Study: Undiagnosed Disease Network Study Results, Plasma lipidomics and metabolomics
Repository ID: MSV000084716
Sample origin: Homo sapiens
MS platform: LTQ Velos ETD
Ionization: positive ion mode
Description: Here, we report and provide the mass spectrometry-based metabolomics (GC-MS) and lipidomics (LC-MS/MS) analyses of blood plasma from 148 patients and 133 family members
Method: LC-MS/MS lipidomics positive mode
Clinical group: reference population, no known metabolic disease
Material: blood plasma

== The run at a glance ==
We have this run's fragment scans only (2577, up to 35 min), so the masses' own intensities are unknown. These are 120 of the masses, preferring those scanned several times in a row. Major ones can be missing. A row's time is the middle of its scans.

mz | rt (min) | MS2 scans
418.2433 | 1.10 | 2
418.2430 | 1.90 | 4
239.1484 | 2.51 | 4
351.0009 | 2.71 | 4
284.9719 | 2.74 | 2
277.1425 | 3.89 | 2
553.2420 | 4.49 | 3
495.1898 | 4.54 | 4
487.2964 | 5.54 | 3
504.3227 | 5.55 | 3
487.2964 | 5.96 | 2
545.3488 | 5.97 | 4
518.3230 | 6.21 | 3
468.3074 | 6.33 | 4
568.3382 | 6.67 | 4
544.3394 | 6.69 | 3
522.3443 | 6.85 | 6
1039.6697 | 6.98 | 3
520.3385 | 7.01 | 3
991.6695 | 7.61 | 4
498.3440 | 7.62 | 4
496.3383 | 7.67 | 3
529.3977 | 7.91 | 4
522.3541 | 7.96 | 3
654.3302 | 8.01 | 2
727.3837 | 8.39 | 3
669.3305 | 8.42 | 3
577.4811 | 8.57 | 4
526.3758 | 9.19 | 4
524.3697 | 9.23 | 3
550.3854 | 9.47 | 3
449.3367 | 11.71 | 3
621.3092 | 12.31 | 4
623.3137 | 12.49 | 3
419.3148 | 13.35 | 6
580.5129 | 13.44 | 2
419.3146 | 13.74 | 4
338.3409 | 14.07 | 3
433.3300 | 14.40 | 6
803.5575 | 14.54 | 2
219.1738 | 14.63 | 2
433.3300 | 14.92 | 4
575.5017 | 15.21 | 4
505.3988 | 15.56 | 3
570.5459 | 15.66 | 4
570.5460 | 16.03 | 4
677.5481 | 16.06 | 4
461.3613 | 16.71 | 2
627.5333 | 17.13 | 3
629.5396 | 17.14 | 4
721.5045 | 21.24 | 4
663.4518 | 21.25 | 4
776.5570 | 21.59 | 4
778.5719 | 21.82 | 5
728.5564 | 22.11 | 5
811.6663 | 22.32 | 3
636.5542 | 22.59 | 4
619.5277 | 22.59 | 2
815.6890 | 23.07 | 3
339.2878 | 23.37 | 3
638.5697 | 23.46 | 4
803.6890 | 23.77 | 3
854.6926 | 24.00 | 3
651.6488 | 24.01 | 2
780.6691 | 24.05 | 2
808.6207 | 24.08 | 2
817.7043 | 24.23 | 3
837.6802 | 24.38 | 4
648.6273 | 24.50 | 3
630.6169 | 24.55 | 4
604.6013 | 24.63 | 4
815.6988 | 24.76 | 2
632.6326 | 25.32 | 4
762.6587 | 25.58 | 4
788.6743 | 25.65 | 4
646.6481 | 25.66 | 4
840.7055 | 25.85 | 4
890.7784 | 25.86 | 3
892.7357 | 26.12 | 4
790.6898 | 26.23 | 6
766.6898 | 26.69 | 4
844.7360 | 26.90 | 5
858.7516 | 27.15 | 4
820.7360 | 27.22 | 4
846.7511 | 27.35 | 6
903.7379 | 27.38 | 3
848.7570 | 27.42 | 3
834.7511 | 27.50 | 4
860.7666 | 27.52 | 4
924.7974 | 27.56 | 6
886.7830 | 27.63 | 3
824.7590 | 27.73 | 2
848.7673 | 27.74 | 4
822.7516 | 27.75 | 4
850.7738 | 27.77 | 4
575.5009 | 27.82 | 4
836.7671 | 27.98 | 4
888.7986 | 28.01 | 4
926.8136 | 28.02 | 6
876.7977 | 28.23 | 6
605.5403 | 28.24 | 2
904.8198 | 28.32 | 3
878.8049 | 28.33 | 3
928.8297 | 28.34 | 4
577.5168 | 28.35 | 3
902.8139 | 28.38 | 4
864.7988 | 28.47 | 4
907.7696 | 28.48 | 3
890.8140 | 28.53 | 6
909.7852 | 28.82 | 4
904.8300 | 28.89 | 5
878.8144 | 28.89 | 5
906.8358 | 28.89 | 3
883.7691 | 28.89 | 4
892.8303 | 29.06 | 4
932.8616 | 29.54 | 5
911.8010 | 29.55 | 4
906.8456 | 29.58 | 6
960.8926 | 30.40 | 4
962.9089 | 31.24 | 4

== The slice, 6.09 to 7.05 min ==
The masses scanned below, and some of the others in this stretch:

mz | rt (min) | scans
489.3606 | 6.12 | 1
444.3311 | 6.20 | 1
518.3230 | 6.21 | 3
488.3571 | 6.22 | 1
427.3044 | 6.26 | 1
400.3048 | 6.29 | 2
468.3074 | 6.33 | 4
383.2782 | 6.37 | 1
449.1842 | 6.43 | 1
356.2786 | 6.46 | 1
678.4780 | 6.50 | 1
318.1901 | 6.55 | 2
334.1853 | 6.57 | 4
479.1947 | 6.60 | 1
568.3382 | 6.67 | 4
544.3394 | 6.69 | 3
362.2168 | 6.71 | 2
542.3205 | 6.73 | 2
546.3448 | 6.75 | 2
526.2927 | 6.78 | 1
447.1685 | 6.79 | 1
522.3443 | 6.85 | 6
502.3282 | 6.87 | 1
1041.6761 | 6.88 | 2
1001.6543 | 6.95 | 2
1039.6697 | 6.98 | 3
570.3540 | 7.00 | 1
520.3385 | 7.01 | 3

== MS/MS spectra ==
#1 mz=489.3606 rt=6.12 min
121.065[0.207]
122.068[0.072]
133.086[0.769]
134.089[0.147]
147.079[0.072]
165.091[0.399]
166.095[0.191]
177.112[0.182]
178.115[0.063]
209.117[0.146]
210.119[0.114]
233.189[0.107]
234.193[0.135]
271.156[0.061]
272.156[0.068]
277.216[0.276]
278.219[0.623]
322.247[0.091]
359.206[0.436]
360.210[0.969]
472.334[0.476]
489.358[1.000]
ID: Composition C26H50NO7+; not identified further. The selected precursor is its M+1 isotope peak.

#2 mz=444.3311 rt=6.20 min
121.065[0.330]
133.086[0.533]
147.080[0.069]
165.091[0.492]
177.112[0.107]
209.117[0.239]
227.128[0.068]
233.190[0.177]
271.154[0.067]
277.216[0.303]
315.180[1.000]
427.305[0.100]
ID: Likely CC(C)(C)CC(C)(C)c1ccc(OCCOCCOCCOCCOCCO)cc1 (C24H42O6, [M+NH4]+). Class: Benzene and substituted derivatives.
Structure candidates for C24H42O6 [M+NH4]+, most likely first:
- CC(C)(C)CC(C)(C)c1ccc(OCCOCCOCCOCCOCCO)cc1 (0.71)
- CCCCCC(C)(C)c1ccc(OCCOCCOCCOCCOCCO)cc1 (0.04)
- not listed (0.25)
Peak formulas, by exact mass:
- m/z 427.305 C24H43O6+ loss of NH3
- m/z 315.180 C16H27O6+ loss of C8H19N
- m/z 271.154 C14H23O5+ loss of C10H23NO
- m/z 233.190 C16H25O+
- m/z 227.128 C12H19O4+
- m/z 209.117 C12H17O3+
- m/z 165.091 C10H13O2+
- m/z 147.080 C10H11O+
- m/z 121.065 C8H9O+

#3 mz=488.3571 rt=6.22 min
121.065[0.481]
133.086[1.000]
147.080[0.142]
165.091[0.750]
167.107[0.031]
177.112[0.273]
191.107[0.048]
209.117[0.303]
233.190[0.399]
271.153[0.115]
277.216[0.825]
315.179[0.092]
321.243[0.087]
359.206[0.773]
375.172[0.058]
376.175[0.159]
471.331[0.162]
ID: Likely CC(C)(C)CC(C)(C)c1ccc(OCCOCCOCCOCCOCCOCCO)cc1 (C26H46O7, [M+NH4]+). Class: Benzene and substituted derivatives.
Structure candidates for C26H46O7 [M+NH4]+, most likely first:
- CC(C)(C)CC(C)(C)c1ccc(OCCOCCOCCOCCOCCOCCO)cc1 (0.73)
- not listed (0.27)
Peak formulas, by exact mass:
- m/z 471.331 C26H47O7+ loss of NH3
- m/z 359.206 C18H31O7+ loss of C8H19N
- m/z 315.179 C16H27O6+ loss of C10H23NO
- m/z 271.153 C14H23O5+
- m/z 233.190 C16H25O+
- m/z 209.117 C12H17O3+
- m/z 191.107 C12H15O2+
- m/z 165.091 C10H13O2+
- m/z 147.080 C10H11O+
- m/z 121.065 C8H9O+

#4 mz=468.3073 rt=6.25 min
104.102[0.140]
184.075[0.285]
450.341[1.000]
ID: Composition C22H47NO7P+; not identified further. Some main peaks are unassigned, so the spectrum may be mixed.

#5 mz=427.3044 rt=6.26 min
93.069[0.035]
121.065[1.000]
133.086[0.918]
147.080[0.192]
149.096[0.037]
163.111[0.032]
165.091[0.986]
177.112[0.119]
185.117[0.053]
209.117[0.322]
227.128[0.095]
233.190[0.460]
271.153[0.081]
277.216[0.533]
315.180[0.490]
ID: Appears at about the same time as scan 2, and together they fit one molecule, C24H42O6, as [M+NH4]+ there and [M+H]+ here. Tentatively CC(C)(C)CC(C)(C)c1ccc(OCCOCCOCCOCCOCCO)cc1 (C24H42O6, [M+H]+). Class: Benzene and substituted derivatives.
Structure candidates for C24H42O6 [M+H]+, most likely first:
- CC(C)(C)CC(C)(C)c1ccc(OCCOCCOCCOCCOCCO)cc1 (0.69)
- CCCCCC(C)(C)c1ccc(OCCOCCOCCOCCOCCO)cc1 (0.04)
- not listed (0.27)
Peak formulas, by exact mass:
- m/z 315.180 C16H27O6+ loss of C8H16
- m/z 277.216 C18H29O2+ loss of C6H14O4
- m/z 271.153 C14H23O5+ loss of C10H20O
- m/z 233.190 C16H25O+ loss of C8H18O5
- m/z 227.128 C12H19O4+
- m/z 209.117 C12H17O3+
- m/z 185.117 C10H17O3+
- m/z 165.091 C10H13O2+
- m/z 147.080 C10H11O+
- m/z 121.065 C8H9O+

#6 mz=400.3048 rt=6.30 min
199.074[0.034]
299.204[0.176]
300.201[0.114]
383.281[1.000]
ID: Best ion formula, uncertain: C22H42NO5+. A better scan would help confirm this.

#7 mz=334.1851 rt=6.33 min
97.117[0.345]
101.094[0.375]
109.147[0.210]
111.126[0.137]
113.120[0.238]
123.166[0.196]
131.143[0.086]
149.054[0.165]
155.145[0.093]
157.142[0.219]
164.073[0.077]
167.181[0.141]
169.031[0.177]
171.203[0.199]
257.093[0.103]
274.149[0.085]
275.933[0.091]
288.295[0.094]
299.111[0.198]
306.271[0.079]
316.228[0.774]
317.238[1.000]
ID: Composition C15H28NO7+; not identified further. A better scan would help confirm this. Some main peaks are unassigned, so the spectrum may be mixed.

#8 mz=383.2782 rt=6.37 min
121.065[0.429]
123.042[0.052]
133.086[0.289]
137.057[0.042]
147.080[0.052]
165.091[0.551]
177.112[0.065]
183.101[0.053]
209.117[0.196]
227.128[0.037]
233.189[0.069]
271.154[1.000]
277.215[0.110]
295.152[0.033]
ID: Likely Triton X-45(n=4), CC(C)(C)CC(C)(C)c1ccc(OCCOCCOCCOCCO)cc1 (C22H38O5, [M+H]+). Class: Benzene and substituted derivatives.
Structure candidates for C22H38O5 [M+H]+, most likely first:
- Triton X-45(n=4), CC(C)(C)CC(C)(C)c1ccc(OCCOCCOCCOCCO)cc1 (0.74)
- not listed (0.26)
Peak formulas, by exact mass:
- m/z 277.215 C18H29O2+ loss of C4H10O3
- m/z 271.154 C14H23O5+ loss of C8H16
- m/z 233.189 C16H25O+ loss of C6H14O4
- m/z 209.117 C12H17O3+ loss of C10H22O2
- m/z 183.101 C10H15O3+
- m/z 165.091 C10H13O2+
- m/z 147.080 C10H11O+
- m/z 121.065 C8H9O+

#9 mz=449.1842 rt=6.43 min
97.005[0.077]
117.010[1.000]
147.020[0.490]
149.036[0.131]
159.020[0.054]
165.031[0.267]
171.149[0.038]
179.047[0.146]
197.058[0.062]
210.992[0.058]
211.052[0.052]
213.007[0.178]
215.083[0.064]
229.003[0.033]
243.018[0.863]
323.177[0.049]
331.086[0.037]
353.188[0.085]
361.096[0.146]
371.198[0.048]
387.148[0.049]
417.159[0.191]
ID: Best ion formula, uncertain: C20H35O7P2+.
Peak formulas, by exact mass:
- m/z 417.159 C19H31O6P2+ loss of CH4O
- m/z 387.148 C18H29O5P2+ loss of C2H6O2
- m/z 361.096 C15H23O6P2+ loss of C5H12O
- m/z 353.188 C19H30O4P+ loss of CH5O3P
- m/z 323.177 C18H28O3P+ loss of C2H7O4P
- m/z 243.018 C6H13O6P2+
- m/z 215.083 C10H16O3P+
- m/z 213.007 C5H11O5P2+
- m/z 211.052 C10H12O3P+
- m/z 210.992 C5H9O5P2+
- m/z 179.047 C6H12O4P+
- m/z 165.031 C5H10O4P+
- m/z 159.020 C6H8O3P+
- m/z 149.036 C5H10O3P+
- m/z 147.020 C5H8O3P+
- m/z 97.005 CH6O3P+

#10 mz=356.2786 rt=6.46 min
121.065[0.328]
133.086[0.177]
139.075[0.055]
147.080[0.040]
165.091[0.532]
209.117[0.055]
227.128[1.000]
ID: Tentatively CC(C)(C)CC(C)(C)c1ccc(OCCOCCOCCO)cc1 (C20H34O4, [M+NH4]+). Class: Benzene and substituted derivatives.
Structure candidates for C20H34O4 [M+NH4]+, most likely first:
- CC(C)(C)CC(C)(C)c1ccc(OCCOCCOCCO)cc1 (0.65)
- CCCCCC(C)(C)c1ccc(OCCOCCOCCO)cc1 (0.06)
- not listed (0.29)
Peak formulas, by exact mass:
- m/z 227.128 C12H19O4+ loss of C8H19N
- m/z 165.091 C10H13O2+
- m/z 139.075 C8H11O2+
- m/z 121.065 C8H9O+

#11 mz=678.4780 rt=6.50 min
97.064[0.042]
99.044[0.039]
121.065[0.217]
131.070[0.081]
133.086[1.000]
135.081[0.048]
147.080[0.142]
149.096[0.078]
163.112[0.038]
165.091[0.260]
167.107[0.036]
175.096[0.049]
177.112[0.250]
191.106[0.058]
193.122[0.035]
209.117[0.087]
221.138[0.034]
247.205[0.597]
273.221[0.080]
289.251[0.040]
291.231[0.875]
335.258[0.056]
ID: [M+NH4]+ of C35H64O11; a weak lead is CCCCCCCCCc1ccc(OCCOCCOCCOCCOCCOCCOCCOCCOCCOCCO)cc1 or something close to it. Class: Phenol ethers.
Structure candidates for C35H64O11 [M+NH4]+, most likely first:
- CCCCCCCCCc1ccc(OCCOCCOCCOCCOCCOCCOCCOCCOCCOCCO)cc1 (0.34)
- CC(C)CC(C)CC(C)c1ccc(OCCOCCOCCOCCOCCOCCOCCOCCOCCOCCO)cc1 (0.06)
- CCC(C)CCC(CC)c1ccc(OCCOCCOCCOCCOCCOCCOCCOCCOCCOCCO)cc1 (0.06)
- CCCCCCC(C)(C)c1ccc(OCCOCCOCCOCCOCCOCCOCCOCCOCCOCCO)cc1 (0.04)
- CC(C)CCCCCCc1ccc(OCCOCCOCCOCCOCCOCCOCCOCCOCCOCCO)cc1 (0.03)
- not listed (0.47)
Peak formulas, by exact mass:
- m/z 335.258 C21H35O3+
- m/z 291.231 C19H31O2+
- m/z 289.251 C20H33O+
- m/z 273.221 C19H29O+
- m/z 247.205 C17H27O+
- m/z 209.117 C12H17O3+
- m/z 191.106 C12H15O2+
- m/z 177.112 C8H17O4+
- m/z 175.096 C8H15O4+
- m/z 165.091 C10H13O2+
- m/z 149.096 C10H13O+
- m/z 147.080 C10H11O+
- m/z 135.081 C9H11O+
- m/z 133.086 C6H13O3+
- m/z 131.070 C6H11O3+
- m/z 121.065 C8H9O+
- m/z 97.064 C6H9O+

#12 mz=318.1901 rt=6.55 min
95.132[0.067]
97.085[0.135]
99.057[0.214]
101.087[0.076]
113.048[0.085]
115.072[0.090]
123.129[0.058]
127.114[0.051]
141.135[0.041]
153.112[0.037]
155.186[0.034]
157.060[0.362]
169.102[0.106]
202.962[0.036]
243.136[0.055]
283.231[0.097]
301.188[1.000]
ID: Composition C15H28NO6+; not identified further. A better scan would help confirm this.

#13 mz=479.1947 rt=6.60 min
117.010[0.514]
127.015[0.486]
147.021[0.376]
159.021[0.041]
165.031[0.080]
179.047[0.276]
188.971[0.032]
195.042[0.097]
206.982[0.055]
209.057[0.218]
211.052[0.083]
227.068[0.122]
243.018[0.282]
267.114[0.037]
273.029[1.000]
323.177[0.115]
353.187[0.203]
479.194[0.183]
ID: Ion C21H37O8P2+, likely [M+H]+ of C21H36O8P2; structure open.
Structure candidates for C21H36O8P2 [M+H]+, most likely first:
- COP(=O)(OC)OCC1(CO)COP(Oc2ccc(C(C)(C)C)cc2C(C)(C)C)OC1 (in silico) (0.13)
- not listed (0.87)
Peak formulas, by exact mass:
- m/z 479.194 C21H37O8P2+ (precursor)
- m/z 353.187 C19H30O4P+ loss of C2H7O4P
- m/z 323.177 C18H28O3P+ loss of C3H9O5P
- m/z 273.029 C7H15O7P2+
- m/z 243.018 C6H13O6P2+
- m/z 211.052 C10H12O3P+
- m/z 209.057 C7H14O5P+
- m/z 206.982 C2H9O7P2+
- m/z 195.042 C6H12O5P+
- m/z 179.047 C6H12O4P+
- m/z 165.031 C5H10O4P+
- m/z 159.021 C6H8O3P+
- m/z 147.021 C5H8O3P+
- m/z 127.015 C2H8O4P+

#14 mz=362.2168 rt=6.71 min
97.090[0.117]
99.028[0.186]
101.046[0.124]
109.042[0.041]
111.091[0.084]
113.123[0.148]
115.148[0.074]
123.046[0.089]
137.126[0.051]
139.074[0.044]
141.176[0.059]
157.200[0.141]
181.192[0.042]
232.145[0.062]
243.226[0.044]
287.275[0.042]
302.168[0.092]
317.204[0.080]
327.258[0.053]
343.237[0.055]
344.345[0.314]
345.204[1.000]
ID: Composition C17H32NO7+; not identified further. A better scan would help confirm this. Some main peaks are unassigned, so the spectrum may be mixed.

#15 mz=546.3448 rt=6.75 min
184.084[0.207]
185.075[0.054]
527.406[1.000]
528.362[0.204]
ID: Best ion formula, uncertain: C28H51NO7P+. The selected precursor is its M+2 isotope peak.

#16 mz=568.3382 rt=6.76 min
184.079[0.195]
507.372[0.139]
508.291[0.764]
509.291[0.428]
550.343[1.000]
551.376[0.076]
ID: Best ion formula, uncertain: C30H51NO7P+. A better scan would help confirm this.

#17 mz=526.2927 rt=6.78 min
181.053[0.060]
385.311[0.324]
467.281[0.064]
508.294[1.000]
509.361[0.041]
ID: Best ion formula, uncertain: C30H36N7O2+. A better scan would help confirm this.

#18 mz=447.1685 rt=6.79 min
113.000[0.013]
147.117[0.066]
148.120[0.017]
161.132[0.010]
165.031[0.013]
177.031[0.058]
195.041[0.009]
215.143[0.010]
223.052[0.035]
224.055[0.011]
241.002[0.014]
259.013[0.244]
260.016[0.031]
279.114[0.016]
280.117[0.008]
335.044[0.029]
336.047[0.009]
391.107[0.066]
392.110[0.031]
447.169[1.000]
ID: Neutral losses: C4H8 to 391.107. Low-mass fragments fit 147.117 C11H15+. No confident formula. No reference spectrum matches.

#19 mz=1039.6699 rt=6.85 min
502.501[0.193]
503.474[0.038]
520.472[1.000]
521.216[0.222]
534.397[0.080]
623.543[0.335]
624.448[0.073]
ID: Best ion formula, uncertain: C52H101N2O14P2+. A better scan would help confirm this. Some main peaks are unassigned, so the spectrum may be mixed.

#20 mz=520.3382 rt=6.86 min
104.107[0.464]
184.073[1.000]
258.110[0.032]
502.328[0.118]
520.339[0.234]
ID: LPC 18:2, C26H50NO7P, [M+H]+; lysophosphatidylcholine by its class-specific fragments.
Peak formulas, by exact mass:
- m/z 520.339 C26H51NO7P+ (precursor)
- m/z 502.328 C26H49NO6P+ loss of H2O
- m/z 184.073 C5H15NO4P+
- m/z 104.107 C5H14NO+

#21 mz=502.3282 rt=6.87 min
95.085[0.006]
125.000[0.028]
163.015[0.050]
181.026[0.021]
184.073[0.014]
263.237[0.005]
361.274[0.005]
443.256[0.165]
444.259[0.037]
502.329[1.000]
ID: Best ion formula, uncertain: C26H49NO6P+.
Peak formulas, by exact mass:
- m/z 502.329 C26H49NO6P+ (precursor)
- m/z 443.256 C23H40O6P+ loss of C3H9N
- m/z 184.073 C5H15NO4P+
- m/z 181.026 C5H10O5P+
- m/z 163.015 C5H8O4P+
- m/z 125.000 C2H6O4P+

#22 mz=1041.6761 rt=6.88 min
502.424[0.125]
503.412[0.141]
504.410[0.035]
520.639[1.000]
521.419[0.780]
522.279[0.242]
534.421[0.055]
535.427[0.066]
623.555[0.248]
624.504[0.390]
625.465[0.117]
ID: Best ion formula, uncertain: C52H101N2O14P2+. The selected precursor is its M+2 isotope peak.

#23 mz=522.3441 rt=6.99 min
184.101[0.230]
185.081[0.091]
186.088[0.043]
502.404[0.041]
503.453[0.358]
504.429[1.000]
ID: Best ion formula, uncertain: C26H51NO7P+. The selected precursor is its M+2 isotope peak.

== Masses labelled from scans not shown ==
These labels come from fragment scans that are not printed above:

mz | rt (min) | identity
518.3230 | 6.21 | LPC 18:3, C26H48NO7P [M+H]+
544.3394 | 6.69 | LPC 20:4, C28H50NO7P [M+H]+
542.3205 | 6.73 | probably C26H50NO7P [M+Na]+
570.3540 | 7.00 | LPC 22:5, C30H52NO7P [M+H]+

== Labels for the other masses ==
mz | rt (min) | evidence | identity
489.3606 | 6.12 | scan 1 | perhaps an isotope peak of C26H50NO7+
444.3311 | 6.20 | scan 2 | likely CC(C)(C)CC(C)(C)c1ccc(OCCOCCOCCOCCOCCO)cc1, C24H42O6 [M+NH4]+, usually a lab contaminant
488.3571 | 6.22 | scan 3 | likely CC(C)(C)CC(C)(C)c1ccc(OCCOCCOCCOCCOCCOCCO)cc1, C26H46O7 [M+NH4]+, usually a lab contaminant
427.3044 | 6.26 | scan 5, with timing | probably [M+H]+ of the molecule that gives 444.3311 (likely CC(C)(C)CC(C)(C)c1ccc(OCCOCCOCCOCCOCCO)cc1), usually a lab contaminant
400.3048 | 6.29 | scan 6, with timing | probably [M+NH4]+ of the molecule that gives 383.2782 (likely Triton X-45(n=4)), usually a lab contaminant
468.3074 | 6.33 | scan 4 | probably C22H47NO7P+ (the spectrum may be mixed)
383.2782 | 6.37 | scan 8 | likely Triton X-45(n=4), C22H38O5 [M+H]+, usually a lab contaminant
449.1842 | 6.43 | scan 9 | tentatively C20H35O7P2+
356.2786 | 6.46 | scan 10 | tentatively CC(C)(C)CC(C)(C)c1ccc(OCCOCCOCCO)cc1, C20H34O4 [M+NH4]+, usually a lab contaminant
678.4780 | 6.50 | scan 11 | tentatively CCCCCCCCCc1ccc(OCCOCCOCCOCCOCCOCCOCCOCCOCCOCCO)cc1 or an isomer, C35H64O11 [M+NH4]+, usually a lab contaminant
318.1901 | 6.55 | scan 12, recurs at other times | probably C15H28NO6+ (perhaps background, or a peak's tail)
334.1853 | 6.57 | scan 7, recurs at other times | probably C15H28NO7+ (the spectrum may be mixed) (perhaps background, or a peak's tail)
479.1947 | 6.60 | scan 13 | probably C21H36O8P2 [M+H]+
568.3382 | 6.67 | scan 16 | tentatively C30H51NO7P+
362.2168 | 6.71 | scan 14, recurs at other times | probably C17H32NO7+ (the spectrum may be mixed) (perhaps background, or a peak's tail)
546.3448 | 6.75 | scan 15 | perhaps an isotope peak of C28H51NO7P+
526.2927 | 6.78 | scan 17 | tentatively C30H36N7O2+
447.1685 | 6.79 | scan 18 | unknown
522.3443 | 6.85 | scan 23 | perhaps an isotope peak of C26H51NO7P+
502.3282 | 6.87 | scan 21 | tentatively C26H49NO6P+
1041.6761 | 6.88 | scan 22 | perhaps an isotope peak of C52H101N2O14P2+
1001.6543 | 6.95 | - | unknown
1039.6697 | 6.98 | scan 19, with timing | probably [2M+H]+ of the molecule that gives 520.3385 (LPC 18:2)
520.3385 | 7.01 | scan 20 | LPC 18:2, C26H50NO7P [M+H]+

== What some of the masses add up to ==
- At 6.20 min, 2 masses probably come from one molecule, likely CC(C)(C)CC(C)(C)c1ccc(OCCOCCOCCOCCOCCO)cc1 (C24H42O6), usually a lab contaminant: 444.3311 [M+NH4]+ and 427.3044 [M+H]+.
- At 6.37 min, 2 masses probably come from one molecule, likely Triton X-45(n=4) (C22H38O5), usually a lab contaminant: 383.2782 [M+H]+ and 400.3048 [M+NH4]+.
- At 7.01 min, 2 masses probably come from one molecule, LPC 18:2 (C26H50NO7P): 520.3385 [M+H]+ and 1039.6697 [2M+H]+.